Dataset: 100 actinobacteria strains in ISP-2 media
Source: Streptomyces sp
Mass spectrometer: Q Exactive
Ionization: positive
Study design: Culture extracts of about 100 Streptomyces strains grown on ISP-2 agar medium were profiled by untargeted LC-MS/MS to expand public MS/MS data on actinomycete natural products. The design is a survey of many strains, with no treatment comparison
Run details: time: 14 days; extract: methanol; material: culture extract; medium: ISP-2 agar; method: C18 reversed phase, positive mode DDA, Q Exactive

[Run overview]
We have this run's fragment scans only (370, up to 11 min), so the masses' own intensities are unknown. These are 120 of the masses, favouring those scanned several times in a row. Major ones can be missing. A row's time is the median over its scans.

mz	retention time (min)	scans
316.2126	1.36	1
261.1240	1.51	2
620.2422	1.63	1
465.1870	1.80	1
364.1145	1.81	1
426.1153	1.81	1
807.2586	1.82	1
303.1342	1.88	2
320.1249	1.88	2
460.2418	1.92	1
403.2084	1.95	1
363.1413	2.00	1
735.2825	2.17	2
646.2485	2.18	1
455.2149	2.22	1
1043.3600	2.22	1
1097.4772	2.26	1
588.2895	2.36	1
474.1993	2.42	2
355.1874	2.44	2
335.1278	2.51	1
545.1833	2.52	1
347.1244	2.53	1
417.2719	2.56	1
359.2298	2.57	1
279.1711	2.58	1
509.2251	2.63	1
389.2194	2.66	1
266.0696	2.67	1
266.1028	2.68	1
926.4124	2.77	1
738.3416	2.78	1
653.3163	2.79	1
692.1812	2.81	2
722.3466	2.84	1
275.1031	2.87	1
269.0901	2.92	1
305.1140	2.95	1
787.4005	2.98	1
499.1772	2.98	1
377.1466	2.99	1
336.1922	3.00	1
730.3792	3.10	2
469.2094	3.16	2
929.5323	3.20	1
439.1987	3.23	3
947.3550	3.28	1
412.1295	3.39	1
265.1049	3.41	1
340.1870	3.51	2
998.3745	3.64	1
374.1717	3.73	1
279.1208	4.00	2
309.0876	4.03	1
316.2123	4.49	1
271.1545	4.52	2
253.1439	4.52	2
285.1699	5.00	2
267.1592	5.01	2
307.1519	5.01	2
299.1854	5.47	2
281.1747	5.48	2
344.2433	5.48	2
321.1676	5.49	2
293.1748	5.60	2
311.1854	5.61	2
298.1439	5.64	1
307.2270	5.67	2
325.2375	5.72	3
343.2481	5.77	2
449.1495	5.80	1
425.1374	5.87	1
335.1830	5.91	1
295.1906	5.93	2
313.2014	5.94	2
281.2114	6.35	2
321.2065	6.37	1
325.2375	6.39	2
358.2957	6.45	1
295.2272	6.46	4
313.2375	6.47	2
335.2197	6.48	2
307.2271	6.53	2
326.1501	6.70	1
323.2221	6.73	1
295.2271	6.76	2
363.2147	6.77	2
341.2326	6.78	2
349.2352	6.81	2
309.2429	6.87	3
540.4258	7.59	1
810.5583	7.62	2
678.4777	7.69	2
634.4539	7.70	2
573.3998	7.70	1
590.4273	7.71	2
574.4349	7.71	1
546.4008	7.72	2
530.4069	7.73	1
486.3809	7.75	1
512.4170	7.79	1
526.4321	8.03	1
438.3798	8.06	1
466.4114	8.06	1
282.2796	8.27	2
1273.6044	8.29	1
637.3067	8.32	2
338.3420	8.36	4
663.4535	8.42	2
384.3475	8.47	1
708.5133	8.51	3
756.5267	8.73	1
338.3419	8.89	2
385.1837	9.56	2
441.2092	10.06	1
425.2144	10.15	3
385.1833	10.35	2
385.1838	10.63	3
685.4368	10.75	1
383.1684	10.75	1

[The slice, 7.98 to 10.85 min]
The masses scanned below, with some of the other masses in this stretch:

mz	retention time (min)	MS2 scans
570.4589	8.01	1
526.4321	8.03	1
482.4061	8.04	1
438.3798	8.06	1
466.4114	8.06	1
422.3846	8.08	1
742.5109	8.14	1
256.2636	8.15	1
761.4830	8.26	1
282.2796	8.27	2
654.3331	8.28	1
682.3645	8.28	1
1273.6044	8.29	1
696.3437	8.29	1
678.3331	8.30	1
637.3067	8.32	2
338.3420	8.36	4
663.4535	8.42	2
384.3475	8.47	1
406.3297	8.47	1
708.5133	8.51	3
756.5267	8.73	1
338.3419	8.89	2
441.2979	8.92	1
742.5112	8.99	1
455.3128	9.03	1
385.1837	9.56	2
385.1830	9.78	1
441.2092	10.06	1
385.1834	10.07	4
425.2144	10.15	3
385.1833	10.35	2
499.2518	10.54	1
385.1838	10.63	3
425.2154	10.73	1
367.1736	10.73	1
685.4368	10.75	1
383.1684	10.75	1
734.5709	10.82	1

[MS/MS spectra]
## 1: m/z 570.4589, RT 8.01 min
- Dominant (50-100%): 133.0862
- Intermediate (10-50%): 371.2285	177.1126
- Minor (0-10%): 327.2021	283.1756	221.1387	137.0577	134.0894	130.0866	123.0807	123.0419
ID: Ion C29H64NO9+, likely [M+NH4]+ of C29H60O9; structure open. Likely class: Organooxygen compounds.
Structure candidates for C29H60O9 [M+NH4]+, most likely first: CCCCCCCCCCCC(C)OCCOCCOCCOCCOCCOCCOCCOCCO: 27% | CCCCCCCCCCCCCOCCOCCOCCOCCOCCOCCOCCOCCO: 18% | something else: 55%
Fragment ions: 371.2285 C16H35O9+ loss of C13H29N | 327.2021 C14H31O8+ | 283.1756 C12H27O7+ | 221.1387 C10H21O5+ | 177.1126 C8H17O4+ | 133.0862 C6H13O3+ | 123.0807 C8H11O+

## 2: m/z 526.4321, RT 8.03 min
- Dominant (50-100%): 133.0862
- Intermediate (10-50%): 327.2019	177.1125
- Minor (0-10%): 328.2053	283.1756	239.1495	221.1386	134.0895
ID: Ion C27H60NO8+, likely [M+NH4]+ of C27H56O8; structure open. Likely class: Organooxygen compounds.
Structure candidates for C27H56O8 [M+NH4]+, most likely first: CCCCCCCCCCCCCOCCOCCOCCOCCOCCOCCOCCO: 17% | CCCCCCCCCCCC(C)OCCOCCOCCOCCOCCOCCOCCO (in silico): 9% | something else: 74%
Fragment ions: 327.2019 C14H31O8+ loss of C13H29N | 283.1756 C12H27O7+ | 239.1495 C10H23O6+

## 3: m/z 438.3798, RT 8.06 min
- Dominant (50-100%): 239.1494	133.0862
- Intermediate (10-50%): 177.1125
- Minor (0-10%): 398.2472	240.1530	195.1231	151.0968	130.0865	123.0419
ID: Ion C23H52NO6+, likely [M+NH4]+ of C23H48O6; structure open. Likely class: Organooxygen compounds.
Structure candidates for C23H48O6 [M+NH4]+, most likely first: 2-[2-[2-[2-(2-tridecoxyethoxy)ethoxy]ethoxy]ethoxy]ethanol, CCCCCCCCCCCCCOCCOCCOCCOCCOCCO: 13% | CCCCCCCCCCCC(C)OCCOCCOCCOCCOCCO (in silico): 12% | something else: 75%
Fragment ions: 239.1494 C10H23O6+ loss of C13H29N | 195.1231 C8H19O5+ | 151.0968 C6H15O4+

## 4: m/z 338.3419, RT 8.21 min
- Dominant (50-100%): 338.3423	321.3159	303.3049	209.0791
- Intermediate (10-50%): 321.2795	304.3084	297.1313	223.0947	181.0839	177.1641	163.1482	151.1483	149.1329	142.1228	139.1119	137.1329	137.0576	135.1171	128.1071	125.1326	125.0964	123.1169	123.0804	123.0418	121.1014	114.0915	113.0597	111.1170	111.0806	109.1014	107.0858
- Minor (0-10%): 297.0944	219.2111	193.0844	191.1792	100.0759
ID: Tentatively the lipid FA 22:1 amide (C22H43NO, [M+H]+).
Fragment ions: 338.3423 C22H44NO+ (precursor) | 321.3159 C22H41O+ loss of NH3 | 303.3049 C22H39+ loss of H2O + NH3 | 177.1641 C13H21+ | 163.1482 C12H19+ | 151.1483 C11H19+ loss of C11H25NO | 149.1329 C11H17+ | 142.1228 C8H16NO+ loss of C14H28 | 139.1119 C9H15O+ loss of C13H29N | 137.1329 C10H17+ | 135.1171 C10H15+ | 128.1071 C7H14NO+ | 125.1326 C9H17+ | 125.0964 C8H13O+ | 123.1169 C9H15+ | 123.0804 C8H11O+ | 121.1014 C9H13+ | 114.0915 C6H12NO+ | 111.1170 C8H15+ | 111.0806 C7H11O+ | 109.1014 C8H13+ | 107.0858 C8H11+ | 100.0759 C5H10NO+

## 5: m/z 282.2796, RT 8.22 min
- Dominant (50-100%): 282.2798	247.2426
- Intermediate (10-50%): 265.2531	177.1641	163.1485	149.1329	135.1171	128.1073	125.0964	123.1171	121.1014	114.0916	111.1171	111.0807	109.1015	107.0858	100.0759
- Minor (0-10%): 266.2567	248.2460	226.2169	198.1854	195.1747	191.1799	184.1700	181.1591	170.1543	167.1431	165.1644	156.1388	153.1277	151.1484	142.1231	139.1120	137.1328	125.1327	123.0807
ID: Tentatively the lipid FA 18:1 amide (C18H35NO, [M+H]+).
Fragment ions: 282.2798 C18H36NO+ (precursor) | 265.2531 C18H33O+ loss of NH3 | 247.2426 C18H31+ loss of H2O + NH3 | 226.2169 C14H28NO+ loss of C4H8 | 198.1854 C12H24NO+ loss of C6H12 | 195.1747 C13H23O+ loss of C5H13N | 184.1700 C11H22NO+ loss of C7H14 | 181.1591 C12H21O+ loss of C6H15N | 170.1543 C10H20NO+ loss of C8H16 | 167.1431 C11H19O+ loss of C7H17N | 165.1644 C12H21+ loss of C6H15NO | 156.1388 C9H18NO+ loss of C9H18 | 153.1277 C10H17O+ loss of C8H19N | 151.1484 C11H19+ loss of C7H17NO | 149.1329 C11H17+ | 142.1231 C8H16NO+ loss of C10H20 | 139.1120 C9H15O+ loss of C9H21N | 137.1328 C10H17+ loss of C8H19NO | 135.1171 C10H15+ | 128.1073 C7H14NO+ loss of C11H22 | 125.1327 C9H17+ loss of C9H19NO | 125.0964 C8H13O+ loss of C10H23N | 123.1171 C9H15+ loss of C9H21NO | 123.0807 C8H11O+ | 121.1014 C9H13+ | 114.0916 C6H12NO+ loss of C12H24 | 111.1171 C8H15+ loss of C10H21NO | 111.0807 C7H11O+ loss of C11H25N | 109.1015 C8H13+ loss of C10H23NO | 107.0858 C8H11+ | 100.0759 C5H10NO+ loss of C13H26

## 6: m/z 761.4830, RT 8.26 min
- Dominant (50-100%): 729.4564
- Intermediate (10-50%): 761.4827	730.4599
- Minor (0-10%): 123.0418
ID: Ion C41H70NaO11+, likely [M+Na]+ of C41H70O11; structure open.
Structure candidates for C41H70O11 [M+Na]+, most likely first: COC1CC(CC(O)CCC(C)C=C(C)C(=O)O)OC2(OC(C)(C3CCC(C)(C4OC(C5OC(OC)(OC)C(C)CC5C)CC4C)O3)CC2C)C1C: 7% | COC1CC(CC2CCC(C)C(C(C)C(=O)O)O2)OC2(OC(C)(C3CCC(C)(C4OC(C5OC(CO)(OC)C(C)CC5C)CC4C)O3)CC2C)C1C: 6% | COC(=O)C(C)C1OC(CC2CC(OC)C(C)C3(O2)OC(C)(C2CCC(C)(C4OC(C5OC(O)(CO)C(C)CC5C)CC4C)O2)CC3C)CCC1C (in silico): 3% | something else: 84%
Fragment ions: 761.4827 C41H70NaO11+ (precursor) | 729.4564 C40H66NaO10+ loss of CH4O

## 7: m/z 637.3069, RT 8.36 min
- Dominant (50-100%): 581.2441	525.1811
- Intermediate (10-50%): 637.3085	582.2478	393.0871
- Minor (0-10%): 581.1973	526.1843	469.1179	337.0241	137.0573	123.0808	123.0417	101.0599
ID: Precursor loses C4H8 to 581.2441. By mass alone: 123.0808 C8H11O+. Candidate ion formulas, none certain: C27H50NaO15+ 0.10.

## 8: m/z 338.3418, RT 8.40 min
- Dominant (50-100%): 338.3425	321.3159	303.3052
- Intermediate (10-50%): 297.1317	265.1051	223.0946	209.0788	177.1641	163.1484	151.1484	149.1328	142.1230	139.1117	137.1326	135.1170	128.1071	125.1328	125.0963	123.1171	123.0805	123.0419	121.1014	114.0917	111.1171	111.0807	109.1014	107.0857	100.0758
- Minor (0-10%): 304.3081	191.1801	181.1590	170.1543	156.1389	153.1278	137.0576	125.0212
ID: Level 3: C22H43NO | [M+H]+ | FA 22:1 amide or isomer. Compound class: fatty acid amide.
Fragment ions: 338.3425 C22H44NO+ (precursor) | 321.3159 C22H41O+ loss of NH3 | 303.3052 C22H39+ loss of H2O + NH3 | 181.1590 C12H21O+ loss of C10H23N | 177.1641 C13H21+ | 170.1543 C10H20NO+ loss of C12H24 | 163.1484 C12H19+ | 156.1389 C9H18NO+ loss of C13H26 | 153.1278 C10H17O+ loss of C12H27N | 151.1484 C11H19+ loss of C11H25NO | 149.1328 C11H17+ | 142.1230 C8H16NO+ loss of C14H28 | 139.1117 C9H15O+ loss of C13H29N | 137.1326 C10H17+ | 135.1170 C10H15+ | 128.1071 C7H14NO+ | 125.1328 C9H17+ | 123.1171 C9H15+ | 121.1014 C9H13+ | 114.0917 C6H12NO+ | 111.1171 C8H15+ | 109.1014 C8H13+

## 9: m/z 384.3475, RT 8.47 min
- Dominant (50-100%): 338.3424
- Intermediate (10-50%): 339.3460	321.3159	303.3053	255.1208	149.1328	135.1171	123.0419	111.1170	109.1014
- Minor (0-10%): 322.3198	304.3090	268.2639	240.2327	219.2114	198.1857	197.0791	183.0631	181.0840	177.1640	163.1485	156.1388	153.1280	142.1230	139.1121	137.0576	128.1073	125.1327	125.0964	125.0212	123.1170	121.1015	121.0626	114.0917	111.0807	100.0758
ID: Ion C23H46NO3+, likely [M+H]+ of C23H45NO3; structure open.
Fragment ions: 338.3424 C22H44NO+ loss of CH2O2 | 321.3159 C22H41O+ loss of CH5NO2 | 303.3053 C22H39+ | 177.1640 C13H21+ | 163.1485 C12H19+ | 156.1388 C9H18NO+ | 149.1328 C11H17+ | 142.1230 C8H16NO+ | 139.1121 C9H15O+ | 135.1171 C10H15+ | 128.1073 C7H14NO+ | 125.1327 C9H17+ | 125.0964 C8H13O+ | 123.1170 C9H15+ | 121.1015 C9H13+ | 114.0917 C6H12NO+ | 111.1170 C8H15+ | 111.0807 C7H11O+ | 109.1014 C8H13+ | 100.0758 C5H10NO+

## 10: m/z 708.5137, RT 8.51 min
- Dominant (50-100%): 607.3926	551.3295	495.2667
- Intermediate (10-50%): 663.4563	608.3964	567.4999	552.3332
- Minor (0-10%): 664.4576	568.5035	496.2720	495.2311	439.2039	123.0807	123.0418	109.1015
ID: Precursor loses C2H7N to 663.4563. By mass alone: 123.0807 C8H11O+.

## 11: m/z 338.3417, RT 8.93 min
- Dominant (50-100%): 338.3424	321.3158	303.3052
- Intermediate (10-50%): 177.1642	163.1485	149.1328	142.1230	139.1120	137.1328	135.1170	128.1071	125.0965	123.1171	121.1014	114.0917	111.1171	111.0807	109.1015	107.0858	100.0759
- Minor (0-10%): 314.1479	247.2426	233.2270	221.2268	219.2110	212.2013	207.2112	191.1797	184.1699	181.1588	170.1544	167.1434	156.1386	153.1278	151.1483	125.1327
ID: [M+H]+ of C22H43NO. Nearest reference: FA 22:1 amide; the fit is partial. (fatty acid amide).
Fragment ions: 338.3424 C22H44NO+ (precursor) | 321.3158 C22H41O+ loss of NH3 | 303.3052 C22H39+ loss of H2O + NH3 | 212.2013 C13H26NO+ loss of C9H18 | 207.2112 C15H27+ loss of C7H17NO | 184.1699 C11H22NO+ loss of C11H22 | 181.1588 C12H21O+ loss of C10H23N | 177.1642 C13H21+ | 170.1544 C10H20NO+ loss of C12H24 | 167.1434 C11H19O+ loss of C11H25N | 163.1485 C12H19+ | 156.1386 C9H18NO+ loss of C13H26 | 153.1278 C10H17O+ loss of C12H27N | 151.1483 C11H19+ loss of C11H25NO | 149.1328 C11H17+ | 142.1230 C8H16NO+ loss of C14H28 | 139.1120 C9H15O+ loss of C13H29N | 137.1328 C10H17+ | 135.1170 C10H15+ | 128.1071 C7H14NO+ | 125.1327 C9H17+ | 123.1171 C9H15+ | 121.1014 C9H13+ | 114.0917 C6H12NO+ | 111.1171 C8H15+ | 109.1015 C8H13+

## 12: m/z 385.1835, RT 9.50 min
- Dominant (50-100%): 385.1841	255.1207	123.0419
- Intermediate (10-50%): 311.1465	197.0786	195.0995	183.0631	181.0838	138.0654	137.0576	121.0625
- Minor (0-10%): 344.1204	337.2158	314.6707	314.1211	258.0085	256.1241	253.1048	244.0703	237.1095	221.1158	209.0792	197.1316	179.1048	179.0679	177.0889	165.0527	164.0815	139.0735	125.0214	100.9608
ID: Tentative composition C17H30NaO8+.
Fragment ions: 385.1841 C17H30NaO8+ (precursor) | 311.1465 C14H24NaO6+ loss of C3H6O2 | 255.1207 C11H20NaO5+ loss of C6H10O3 | 253.1048 C11H18NaO5+ loss of C6H12O3 | 237.1095 C11H18NaO4+ loss of C6H12O4 | 221.1158 C11H18NaO3+ loss of C6H12O5 | 209.0792 C9H14NaO4+ loss of C8H16O4 | 197.0786 C8H14NaO4+ loss of C9H16O4 | 195.0995 C9H16NaO3+ loss of C8H14O5 | 183.0631 C7H12NaO4+ | 181.0838 C8H14NaO3+ | 179.1048 C9H16NaO2+ | 179.0679 C8H12NaO3+ | 177.0889 C9H14NaO2+ | 165.0527 C7H10NaO3+ | 139.0735 C6H12NaO2+ | 137.0576 C6H10NaO2+ | 125.0214 C4H6NaO3+ | 123.0419 C5H8NaO2+ | 121.0625 C6H10NaO+

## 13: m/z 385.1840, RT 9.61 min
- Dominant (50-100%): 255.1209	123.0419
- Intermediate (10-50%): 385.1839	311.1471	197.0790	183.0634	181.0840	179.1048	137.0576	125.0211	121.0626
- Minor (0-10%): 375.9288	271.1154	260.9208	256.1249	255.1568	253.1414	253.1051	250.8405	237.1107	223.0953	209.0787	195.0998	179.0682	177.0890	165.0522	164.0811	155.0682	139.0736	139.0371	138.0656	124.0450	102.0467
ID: Tentative composition C17H30NaO8+.
Fragment ions: 385.1839 C17H30NaO8+ (precursor) | 311.1471 C14H24NaO6+ loss of C3H6O2 | 271.1154 C11H20NaO6+ loss of C6H10O2 | 255.1568 C12H24NaO4+ loss of C5H6O4 | 255.1209 C11H20NaO5+ loss of C6H10O3 | 253.1414 C12H22NaO4+ loss of C5H8O4 | 253.1051 C11H18NaO5+ loss of C6H12O3 | 237.1107 C11H18NaO4+ loss of C6H12O4 | 223.0953 C10H16NaO4+ loss of C7H14O4 | 197.0790 C8H14NaO4+ loss of C9H16O4 | 195.0998 C9H16NaO3+ loss of C8H14O5 | 183.0634 C7H12NaO4+ | 181.0840 C8H14NaO3+ | 179.1048 C9H16NaO2+ | 179.0682 C8H12NaO3+ | 177.0890 C9H14NaO2+ | 165.0522 C7H10NaO3+ | 155.0682 C6H12NaO3+ | 139.0736 C6H12NaO2+ | 137.0576 C6H10NaO2+ | 125.0211 C4H6NaO3+ | 123.0419 C5H8NaO2+ | 121.0626 C6H10NaO+

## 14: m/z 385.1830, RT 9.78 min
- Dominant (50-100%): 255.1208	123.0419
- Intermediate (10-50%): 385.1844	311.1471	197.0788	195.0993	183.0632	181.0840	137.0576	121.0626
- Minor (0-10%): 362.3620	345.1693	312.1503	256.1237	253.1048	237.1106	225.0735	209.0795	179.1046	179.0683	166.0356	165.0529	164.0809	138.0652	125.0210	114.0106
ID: Tentative composition C17H30NaO8+.
Fragment ions: 385.1844 C17H30NaO8+ (precursor) | 311.1471 C14H24NaO6+ loss of C3H6O2 | 255.1208 C11H20NaO5+ loss of C6H10O3 | 253.1048 C11H18NaO5+ loss of C6H12O3 | 237.1106 C11H18NaO4+ loss of C6H12O4 | 225.0735 C9H14NaO5+ loss of C8H16O3 | 197.0788 C8H14NaO4+ loss of C9H16O4 | 195.0993 C9H16NaO3+ loss of C8H14O5 | 183.0632 C7H12NaO4+ | 181.0840 C8H14NaO3+ | 179.1046 C9H16NaO2+ | 179.0683 C8H12NaO3+ | 137.0576 C6H10NaO2+ | 125.0210 C4H6NaO3+ | 123.0419 C5H8NaO2+ | 121.0626 C6H10NaO+

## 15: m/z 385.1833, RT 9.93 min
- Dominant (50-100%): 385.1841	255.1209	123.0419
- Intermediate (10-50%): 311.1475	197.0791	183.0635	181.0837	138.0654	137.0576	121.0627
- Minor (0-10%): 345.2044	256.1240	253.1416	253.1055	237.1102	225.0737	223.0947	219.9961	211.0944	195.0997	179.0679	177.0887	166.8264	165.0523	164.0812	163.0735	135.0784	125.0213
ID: Tentative composition C17H30NaO8+.
Fragment ions: 385.1841 C17H30NaO8+ (precursor) | 255.1209 C11H20NaO5+ loss of C6H10O3 | 253.1055 C11H18NaO5+ loss of C6H12O3 | 237.1102 C11H18NaO4+ loss of C6H12O4 | 225.0737 C9H14NaO5+ loss of C8H16O3 | 223.0947 C10H16NaO4+ loss of C7H14O4 | 197.0791 C8H14NaO4+ loss of C9H16O4 | 195.0997 C9H16NaO3+ loss of C8H14O5 | 183.0635 C7H12NaO4+ | 181.0837 C8H14NaO3+ | 179.0679 C8H12NaO3+ | 177.0887 C9H14NaO2+ | 165.0523 C7H10NaO3+ | 163.0735 C8H12NaO2+ | 137.0576 C6H10NaO2+ | 125.0213 C4H6NaO3+ | 123.0419 C5H8NaO2+ | 121.0627 C6H10NaO+

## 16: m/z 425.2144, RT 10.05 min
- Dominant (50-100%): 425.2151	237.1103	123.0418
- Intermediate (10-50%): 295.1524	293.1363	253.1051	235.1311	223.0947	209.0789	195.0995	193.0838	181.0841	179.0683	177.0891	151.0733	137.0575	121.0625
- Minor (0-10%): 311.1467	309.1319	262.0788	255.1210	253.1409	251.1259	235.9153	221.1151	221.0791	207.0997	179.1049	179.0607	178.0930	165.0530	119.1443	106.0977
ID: Ion C20H34NaO8+, likely [M+Na]+ of C20H34O8; structure open.
Fragment ions: 425.2151 C20H34NaO8+ (precursor) | 311.1467 C14H24NaO6+ loss of C6H10O2 | 309.1319 C14H22NaO6+ loss of C6H12O2 | 293.1363 C14H22NaO5+ loss of C6H12O3 | 255.1210 C11H20NaO5+ loss of C9H14O3 | 253.1409 C12H22NaO4+ loss of C8H12O4 | 253.1051 C11H18NaO5+ loss of C9H16O3 | 251.1259 C12H20NaO4+ loss of C8H14O4 | 237.1103 C11H18NaO4+ loss of C9H16O4 | 235.1311 C12H20NaO3+ loss of C8H14O5 | 223.0947 C10H16NaO4+ | 221.1151 C11H18NaO3+ | 221.0791 C10H14NaO4+ | 209.0789 C9H14NaO4+ | 207.0997 C10H16NaO3+ | 195.0995 C9H16NaO3+ | 193.0838 C9H14NaO3+ | 181.0841 C8H14NaO3+ | 179.1049 C9H16NaO2+ | 179.0683 C8H12NaO3+ | 177.0891 C9H14NaO2+ | 165.0530 C7H10NaO3+ | 151.0733 C7H12NaO2+ | 137.0575 C6H10NaO2+ | 123.0418 C5H8NaO2+ | 121.0625 C6H10NaO+

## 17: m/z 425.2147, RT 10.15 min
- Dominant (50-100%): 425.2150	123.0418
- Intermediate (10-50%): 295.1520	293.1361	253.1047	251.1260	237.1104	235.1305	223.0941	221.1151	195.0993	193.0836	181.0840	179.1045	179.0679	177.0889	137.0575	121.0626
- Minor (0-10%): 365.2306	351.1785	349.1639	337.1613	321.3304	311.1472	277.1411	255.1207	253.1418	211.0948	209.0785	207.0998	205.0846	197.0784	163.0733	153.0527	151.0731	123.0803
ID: Ion C20H34NaO8+, likely [M+Na]+ of C20H34O8; structure open.
Fragment ions: 425.2150 C20H34NaO8+ (precursor) | 337.1613 C16H26NaO6+ loss of C4H8O2 | 295.1520 C14H24NaO5+ loss of C6H10O3 | 293.1361 C14H22NaO5+ loss of C6H12O3 | 277.1411 C14H22NaO4+ loss of C6H12O4 | 255.1207 C11H20NaO5+ loss of C9H14O3 | 253.1418 C12H22NaO4+ loss of C8H12O4 | 253.1047 C11H18NaO5+ loss of C9H16O3 | 251.1260 C12H20NaO4+ loss of C8H14O4 | 237.1104 C11H18NaO4+ loss of C9H16O4 | 235.1305 C12H20NaO3+ loss of C8H14O5 | 223.0941 C10H16NaO4+ | 221.1151 C11H18NaO3+ | 211.0948 C9H16NaO4+ | 209.0785 C9H14NaO4+ | 207.0998 C10H16NaO3+ | 205.0846 C10H14NaO3+ | 197.0784 C8H14NaO4+ | 195.0993 C9H16NaO3+ | 193.0836 C9H14NaO3+ | 181.0840 C8H14NaO3+ | 179.1045 C9H16NaO2+ | 179.0679 C8H12NaO3+ | 177.0889 C9H14NaO2+ | 163.0733 C8H12NaO2+ | 153.0527 C6H10NaO3+ | 151.0731 C7H12NaO2+ | 137.0575 C6H10NaO2+ | 123.0803 C8H11O+ | 123.0418 C5H8NaO2+ | 121.0626 C6H10NaO+

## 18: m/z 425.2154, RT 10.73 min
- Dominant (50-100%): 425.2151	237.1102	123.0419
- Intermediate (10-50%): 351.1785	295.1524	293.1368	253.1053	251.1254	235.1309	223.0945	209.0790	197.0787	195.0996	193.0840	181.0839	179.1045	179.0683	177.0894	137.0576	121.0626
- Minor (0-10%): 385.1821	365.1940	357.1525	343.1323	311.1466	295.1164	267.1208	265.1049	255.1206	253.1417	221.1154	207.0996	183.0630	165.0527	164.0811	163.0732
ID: Ion C20H34NaO8+, likely [M+Na]+ of C20H34O8; structure open.
Fragment ions: 425.2151 C20H34NaO8+ (precursor) | 385.1821 C17H30NaO8+ loss of C3H4 | 365.1940 C18H30NaO6+ loss of C2H4O2 | 357.1525 C15H26NaO8+ loss of C5H8 | 311.1466 C14H24NaO6+ loss of C6H10O2 | 295.1164 C13H20NaO6+ loss of C7H14O2 | 293.1368 C14H22NaO5+ loss of C6H12O3 | 267.1208 C12H20NaO5+ loss of C8H14O3 | 265.1049 C12H18NaO5+ loss of C8H16O3 | 255.1206 C11H20NaO5+ loss of C9H14O3 | 253.1417 C12H22NaO4+ loss of C8H12O4 | 253.1053 C11H18NaO5+ loss of C9H16O3 | 251.1254 C12H20NaO4+ loss of C8H14O4 | 237.1102 C11H18NaO4+ loss of C9H16O4 | 235.1309 C12H20NaO3+ loss of C8H14O5 | 223.0945 C10H16NaO4+ | 221.1154 C11H18NaO3+ | 209.0790 C9H14NaO4+ | 207.0996 C10H16NaO3+ | 197.0787 C8H14NaO4+ | 195.0996 C9H16NaO3+ | 193.0840 C9H14NaO3+ | 183.0630 C7H12NaO4+ | 181.0839 C8H14NaO3+ | 179.1045 C9H16NaO2+ | 179.0683 C8H12NaO3+ | 177.0894 C9H14NaO2+ | 165.0527 C7H10NaO3+ | 163.0732 C8H12NaO2+ | 137.0576 C6H10NaO2+ | 123.0419 C5H8NaO2+ | 121.0626 C6H10NaO+

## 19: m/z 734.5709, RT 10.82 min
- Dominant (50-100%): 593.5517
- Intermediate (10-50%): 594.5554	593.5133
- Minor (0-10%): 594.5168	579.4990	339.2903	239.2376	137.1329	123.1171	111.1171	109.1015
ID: Lipid: PE 35:0 (C40H80NO8P, [M+H]+).
Fragment ions: 593.5517 C38H73O4+ loss of C2H8NO4P | 593.5133 C37H69O5+ | 579.4990 C36H67O5+ | 239.2376 C16H31O+ | 123.1171 C9H15+ | 111.1171 C8H15+ | 109.1015 C8H13+

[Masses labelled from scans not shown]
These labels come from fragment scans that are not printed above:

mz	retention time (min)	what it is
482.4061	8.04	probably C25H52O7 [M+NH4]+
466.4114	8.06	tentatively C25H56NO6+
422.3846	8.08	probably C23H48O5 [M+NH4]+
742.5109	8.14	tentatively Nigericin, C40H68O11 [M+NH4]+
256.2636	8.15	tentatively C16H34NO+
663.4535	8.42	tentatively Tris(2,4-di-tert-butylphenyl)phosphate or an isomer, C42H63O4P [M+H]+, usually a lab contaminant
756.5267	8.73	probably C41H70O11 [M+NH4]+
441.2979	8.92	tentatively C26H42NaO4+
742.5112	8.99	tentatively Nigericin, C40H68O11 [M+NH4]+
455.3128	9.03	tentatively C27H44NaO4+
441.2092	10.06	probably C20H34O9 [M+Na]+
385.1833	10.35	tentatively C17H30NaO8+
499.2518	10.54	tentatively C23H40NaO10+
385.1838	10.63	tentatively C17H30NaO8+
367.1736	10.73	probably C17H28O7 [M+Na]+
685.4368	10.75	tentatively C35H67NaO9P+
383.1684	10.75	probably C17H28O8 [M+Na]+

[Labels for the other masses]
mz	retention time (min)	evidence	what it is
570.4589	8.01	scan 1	probably C29H60O9 [M+NH4]+
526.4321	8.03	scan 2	probably C27H56O8 [M+NH4]+
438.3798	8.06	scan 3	probably C23H48O6 [M+NH4]+
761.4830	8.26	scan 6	probably C41H70O11 [M+Na]+
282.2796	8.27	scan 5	tentatively FA 18:1 amide, C18H35NO [M+H]+, usually a lab contaminant
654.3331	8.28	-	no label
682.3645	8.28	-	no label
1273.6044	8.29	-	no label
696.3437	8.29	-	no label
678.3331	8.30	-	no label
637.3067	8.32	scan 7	no label
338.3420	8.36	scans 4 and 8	tentatively FA 22:1 amide, C22H43NO [M+H]+, usually a lab contaminant
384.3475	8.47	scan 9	probably C23H45NO3 [M+H]+
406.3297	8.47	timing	probably [M+Na]+ of the molecule that gives 384.3475 (C23H45NO3)
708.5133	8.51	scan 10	no label
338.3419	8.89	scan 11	tentatively FA 22:1 amide or an isomer, C22H43NO [M+H]+, usually a lab contaminant
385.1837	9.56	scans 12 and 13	tentatively C17H30NaO8+
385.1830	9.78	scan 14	tentatively C17H30NaO8+
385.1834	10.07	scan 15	tentatively C17H30NaO8+
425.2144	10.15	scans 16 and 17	probably C20H34O8 [M+Na]+
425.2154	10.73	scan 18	probably C20H34O8 [M+Na]+
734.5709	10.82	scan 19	PE 35:0, C40H80NO8P [M+H]+

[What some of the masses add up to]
- At 8.47 min, 2 masses probably come from one molecule, C23H45NO3: 384.3475 [M+H]+ and 406.3297 [M+Na]+.